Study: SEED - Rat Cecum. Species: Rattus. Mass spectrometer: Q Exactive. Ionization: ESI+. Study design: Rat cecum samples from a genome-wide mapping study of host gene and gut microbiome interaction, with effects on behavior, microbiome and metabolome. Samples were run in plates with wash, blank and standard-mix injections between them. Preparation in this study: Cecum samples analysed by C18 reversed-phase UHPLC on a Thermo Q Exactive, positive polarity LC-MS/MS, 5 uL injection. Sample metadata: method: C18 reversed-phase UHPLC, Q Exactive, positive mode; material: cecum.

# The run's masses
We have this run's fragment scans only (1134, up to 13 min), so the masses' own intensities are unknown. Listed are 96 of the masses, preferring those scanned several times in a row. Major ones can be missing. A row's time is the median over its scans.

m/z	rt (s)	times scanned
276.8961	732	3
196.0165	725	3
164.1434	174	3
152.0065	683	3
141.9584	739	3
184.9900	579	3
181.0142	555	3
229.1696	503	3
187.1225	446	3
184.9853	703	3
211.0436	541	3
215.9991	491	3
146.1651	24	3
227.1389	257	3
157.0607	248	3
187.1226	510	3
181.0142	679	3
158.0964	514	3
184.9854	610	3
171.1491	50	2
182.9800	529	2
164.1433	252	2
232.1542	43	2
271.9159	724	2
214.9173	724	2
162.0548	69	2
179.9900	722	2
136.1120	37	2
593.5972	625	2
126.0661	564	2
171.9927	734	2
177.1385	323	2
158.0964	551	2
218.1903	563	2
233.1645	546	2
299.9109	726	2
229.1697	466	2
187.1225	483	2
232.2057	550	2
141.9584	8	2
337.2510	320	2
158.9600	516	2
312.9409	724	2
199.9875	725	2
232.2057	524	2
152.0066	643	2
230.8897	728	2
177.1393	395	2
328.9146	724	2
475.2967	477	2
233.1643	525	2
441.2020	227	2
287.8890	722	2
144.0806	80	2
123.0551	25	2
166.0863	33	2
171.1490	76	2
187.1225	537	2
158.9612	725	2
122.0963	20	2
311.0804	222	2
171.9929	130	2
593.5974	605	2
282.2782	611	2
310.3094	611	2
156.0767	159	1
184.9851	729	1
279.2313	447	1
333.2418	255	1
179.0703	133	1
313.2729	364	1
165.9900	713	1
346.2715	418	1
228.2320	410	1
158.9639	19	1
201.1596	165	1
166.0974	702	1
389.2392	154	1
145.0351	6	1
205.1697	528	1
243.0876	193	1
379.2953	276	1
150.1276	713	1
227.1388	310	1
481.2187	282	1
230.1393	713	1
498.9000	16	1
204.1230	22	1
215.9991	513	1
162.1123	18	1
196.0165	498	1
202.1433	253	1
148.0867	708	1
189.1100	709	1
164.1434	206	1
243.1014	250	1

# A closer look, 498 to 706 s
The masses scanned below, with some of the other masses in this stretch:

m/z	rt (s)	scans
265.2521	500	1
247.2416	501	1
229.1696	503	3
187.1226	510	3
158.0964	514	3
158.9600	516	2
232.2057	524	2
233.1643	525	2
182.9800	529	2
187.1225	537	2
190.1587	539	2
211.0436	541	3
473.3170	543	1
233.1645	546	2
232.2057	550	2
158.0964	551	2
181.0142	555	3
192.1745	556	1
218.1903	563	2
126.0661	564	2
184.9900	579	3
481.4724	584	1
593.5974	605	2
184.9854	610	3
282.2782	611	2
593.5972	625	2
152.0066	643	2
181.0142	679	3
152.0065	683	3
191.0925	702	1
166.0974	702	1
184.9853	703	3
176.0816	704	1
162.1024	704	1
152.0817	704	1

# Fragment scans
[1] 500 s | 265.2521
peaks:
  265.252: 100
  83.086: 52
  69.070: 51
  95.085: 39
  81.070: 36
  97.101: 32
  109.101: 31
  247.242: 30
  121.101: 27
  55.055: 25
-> C18H34O2, seen as [M+H-H2O]+: FA 18:1. The chain is known only by its carbons and double bonds.
Assigned peaks:
55.055 = C4H7+
69.070 = C5H9+
81.070 = C6H9+
83.086 = C6H11+
95.085 = C7H11+
97.101 = C7H13+
109.101 = C8H13+
121.101 = C9H13+
247.242 = C18H31+ (loss of H2O)
265.252 = C18H33O+ (precursor)

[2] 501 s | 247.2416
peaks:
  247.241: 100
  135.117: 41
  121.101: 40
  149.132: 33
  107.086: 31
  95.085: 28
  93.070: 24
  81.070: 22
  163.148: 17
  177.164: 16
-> Appears at about the same time as scan 1, and the two masses fit one molecule, C18H34O2, as [M+H-H2O]+ there and [M+H-2H2O]+ here. The ion is then C18H31+.
Assigned peaks:
81.070 = C6H9+
93.070 = C7H9+
95.085 = C7H11+
107.086 = C8H11+
121.101 = C9H13+
135.117 = C10H15+
149.132 = C11H17+ (loss of C7H14)
163.148 = C12H19+ (loss of C6H12)
177.164 = C13H21+ (loss of C5H10)
247.241 = C18H31+ (precursor)

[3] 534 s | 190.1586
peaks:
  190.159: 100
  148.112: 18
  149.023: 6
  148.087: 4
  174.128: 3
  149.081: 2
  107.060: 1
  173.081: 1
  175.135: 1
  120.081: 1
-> Ion formula C13H20N+; adduct and structure open. (p = 1.00).
Assigned peaks:
120.081 = C8H10N+ (loss of C5H10)
148.112 = C10H14N+ (loss of C3H6)
174.128 = C12H16N+ (loss of CH4)
190.159 = C13H20N+ (precursor)

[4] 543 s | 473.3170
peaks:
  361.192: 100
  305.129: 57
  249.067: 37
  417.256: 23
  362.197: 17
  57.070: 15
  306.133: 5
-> Likely formula C29H45O3P ([M+H]+, ion C29H46O3P+). (p = 0.93). Likely class: Benzene and substituted derivatives.
Assigned peaks:
57.070 = C4H9+
249.067 = C13H14O3P+
305.129 = C17H22O3P+
361.192 = C21H30O3P+
417.256 = C25H38O3P+ (loss of C4H8)
Ranked candidates for C29H45O3P [M+H]+:
CC(C)(C)c1ccc(OP(C)(=O)Oc2ccc(C(C)(C)C)cc2C(C)(C)C)c(C(C)(C)C)c1 (0.25)
bis(2,4-ditert-butylphenyl) methyl phosphite, COP(Oc1ccc(C(C)(C)C)cc1C(C)(C)C)Oc1ccc(C(C)(C)C)cc1C(C)(C)C (0.14)
Cc1cc(C(C)(C)C)c(OP(O)Oc2ccc(C(C)(C)C)cc2C(C)(C)C)c(C(C)(C)C)c1 (0.11)
something else (0.50)

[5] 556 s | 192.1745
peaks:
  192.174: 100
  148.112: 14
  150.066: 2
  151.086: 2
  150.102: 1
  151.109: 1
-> Ion formula C13H22N+; adduct and structure open. (p = 0.99).
Assigned peaks:
148.112 = C10H14N+ (loss of C3H8)
192.174 = C13H22N+ (precursor)

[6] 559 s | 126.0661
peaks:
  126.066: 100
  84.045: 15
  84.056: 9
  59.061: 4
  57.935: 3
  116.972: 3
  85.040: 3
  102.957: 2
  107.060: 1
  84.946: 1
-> Likely formula C5H7N3O ([M+H]+, ion C5H8N3O+). (p = 0.99).
Assigned peaks:
59.061 = C2H7N2+ (loss of C3HNO)
84.045 = C4H6NO+ (loss of CH2N2)
84.056 = C3H6N3+ (loss of C2H2O)
85.040 = C3H5N2O+ (loss of C2H3N)
126.066 = C5H8N3O+ (precursor)
Ranked candidates for C5H7N3O [M+H]+:
2-amino-4-hydroxy-6-methylpyrimidine, Cc1cc(O)nc(N)n1 (0.48)
something else (0.52)

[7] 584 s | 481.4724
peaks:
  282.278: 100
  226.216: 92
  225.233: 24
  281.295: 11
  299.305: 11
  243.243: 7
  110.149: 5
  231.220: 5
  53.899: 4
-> Likely formula C30H60N2O2 ([M+H]+, ion C30H61N2O2+). (p = 0.95).
Assigned peaks:
226.216 = C14H28NO+
243.243 = C14H31N2O+
281.295 = C18H37N2+
282.278 = C18H36NO+
299.305 = C18H39N2O+
Ranked candidates for C30H60N2O2 [M+H]+:
CCCCCCCCCCCCCCCC(=O)NCCNC(=O)CCCCCCCCCCC (in silico) (0.18)
something else (0.82)

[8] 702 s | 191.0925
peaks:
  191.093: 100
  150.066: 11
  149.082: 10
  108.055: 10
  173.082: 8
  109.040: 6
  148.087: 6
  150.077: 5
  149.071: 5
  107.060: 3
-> Ion formula C9H11N4O+; adduct and structure open. (p = 1.00).
Assigned peaks:
107.060 = C6H7N2+ (loss of C3H4N2O)
108.055 = C5H6N3+ (loss of C4H5NO)
109.040 = C5H5N2O+ (loss of C4H6N2)
148.087 = C8H10N3+ (loss of HNCO)
149.071 = C8H9N2O+ (loss of CH2N2)
149.082 = C7H9N4+ (loss of C2H2O)
150.066 = C7H8N3O+ (loss of C2H3N)
173.082 = C9H9N4+ (loss of H2O)
191.093 = C9H11N4O+ (precursor)

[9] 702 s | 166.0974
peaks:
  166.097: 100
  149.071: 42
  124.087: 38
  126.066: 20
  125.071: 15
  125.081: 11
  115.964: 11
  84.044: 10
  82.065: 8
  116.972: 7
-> Ion formula C8H12N3O+; adduct and structure open. (p = 1.00).
Assigned peaks:
82.065 = C5H8N+ (loss of C3H4N2O)
84.044 = C4H6NO+ (loss of C4H6N2)
124.087 = C6H10N3+ (loss of C2H2O)
125.071 = C6H9N2O+ (loss of C2H3N)
126.066 = C5H8N3O+ (loss of C3H4)
149.071 = C8H9N2O+ (loss of NH3)
166.097 = C8H12N3O+ (precursor)

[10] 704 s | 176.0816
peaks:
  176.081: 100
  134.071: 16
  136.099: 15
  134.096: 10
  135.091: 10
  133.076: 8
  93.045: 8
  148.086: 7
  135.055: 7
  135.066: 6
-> Ion formula C9H10N3O+; adduct and structure open. (p = 0.99).
Assigned peaks:
93.045 = C5H5N2+ (loss of C4H5NO)
133.076 = C8H9N2+ (loss of HNCO)
134.071 = C7H8N3+ (loss of C2H2O)
135.055 = C7H7N2O+ (loss of C2H3N)
148.086 = C8H10N3+ (loss of CO)
176.081 = C9H10N3O+ (precursor)

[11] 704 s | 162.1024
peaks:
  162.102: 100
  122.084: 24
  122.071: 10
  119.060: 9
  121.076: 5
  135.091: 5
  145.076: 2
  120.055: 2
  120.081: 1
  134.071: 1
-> Likely formula C9H11N3 ([M+H]+, ion C9H12N3+). (p = 0.72).
Assigned peaks:
119.060 = C7H7N2+ (loss of C2H5N)
120.055 = C6H6N3+ (loss of C3H6)
120.081 = C8H10N+ (loss of CH2N2)
121.076 = C7H9N2+ (loss of C2H3N)
122.071 = C6H8N3+ (loss of C3H4)
122.084 = C7H10N2+•
134.071 = C7H8N3+ (loss of C2H4)
135.091 = C8H11N2+ (loss of HCN)
145.076 = C9H9N2+ (loss of NH3)
162.102 = C9H12N3+ (precursor)

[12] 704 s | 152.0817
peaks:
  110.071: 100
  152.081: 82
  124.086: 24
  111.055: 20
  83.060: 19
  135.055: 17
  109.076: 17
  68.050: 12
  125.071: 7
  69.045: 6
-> Ion formula C7H10N3O+; adduct and structure open. (p = 1.00).
Assigned peaks:
68.050 = C4H6N+ (loss of C3H4N2O)
69.045 = C3H5N2+ (loss of C4H5NO)
83.060 = C4H7N2+ (loss of C3H3NO)
109.076 = C6H9N2+ (loss of HNCO)
110.071 = C5H8N3+ (loss of C2H2O)
111.055 = C5H7N2O+ (loss of C2H3N)
124.086 = C6H10N3+ (loss of CO)
125.071 = C6H9N2O+ (loss of HCN)
135.055 = C7H7N2O+ (loss of NH3)
152.081 = C7H10N3O+ (precursor)

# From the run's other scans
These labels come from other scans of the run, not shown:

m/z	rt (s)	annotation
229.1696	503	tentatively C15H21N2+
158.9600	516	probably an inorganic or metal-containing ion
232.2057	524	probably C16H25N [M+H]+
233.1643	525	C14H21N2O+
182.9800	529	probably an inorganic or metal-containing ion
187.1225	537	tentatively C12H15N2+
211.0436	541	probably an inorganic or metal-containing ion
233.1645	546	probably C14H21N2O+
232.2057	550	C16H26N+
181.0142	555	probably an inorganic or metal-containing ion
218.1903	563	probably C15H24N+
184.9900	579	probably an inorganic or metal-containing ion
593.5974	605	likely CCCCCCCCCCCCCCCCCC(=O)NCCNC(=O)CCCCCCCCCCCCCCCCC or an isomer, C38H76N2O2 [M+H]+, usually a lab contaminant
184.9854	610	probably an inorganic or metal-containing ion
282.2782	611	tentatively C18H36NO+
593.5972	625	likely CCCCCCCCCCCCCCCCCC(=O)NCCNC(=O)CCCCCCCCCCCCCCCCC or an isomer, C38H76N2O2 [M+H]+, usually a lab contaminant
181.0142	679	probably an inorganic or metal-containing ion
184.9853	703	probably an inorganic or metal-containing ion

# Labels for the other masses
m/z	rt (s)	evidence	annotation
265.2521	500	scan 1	putatively FA 18:1, C18H34O2 [M+H-H2O]+
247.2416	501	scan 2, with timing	probably [M+H-2H2O]+ of the molecule that gives 265.2521 (putatively FA 18:1)
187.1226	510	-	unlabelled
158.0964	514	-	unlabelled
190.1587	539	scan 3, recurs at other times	C13H20N+ (perhaps background, or a peak's tail)
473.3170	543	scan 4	probably C29H45O3P [M+H]+
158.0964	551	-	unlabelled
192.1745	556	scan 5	C13H22N+
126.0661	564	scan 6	probably C5H7N3O [M+H]+
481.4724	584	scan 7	probably C30H60N2O2 [M+H]+
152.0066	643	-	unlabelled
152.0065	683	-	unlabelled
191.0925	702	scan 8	C9H11N4O+
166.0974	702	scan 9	C8H12N3O+
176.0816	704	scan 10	C9H10N3O+
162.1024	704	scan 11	probably C9H11N3 [M+H]+
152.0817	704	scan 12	C7H10N3O+

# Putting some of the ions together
- At 500 s, 2 masses probably come from one molecule, putatively FA 18:1 (C18H34O2): 265.2521 [M+H-H2O]+ and 247.2416 [M+H-2H2O]+.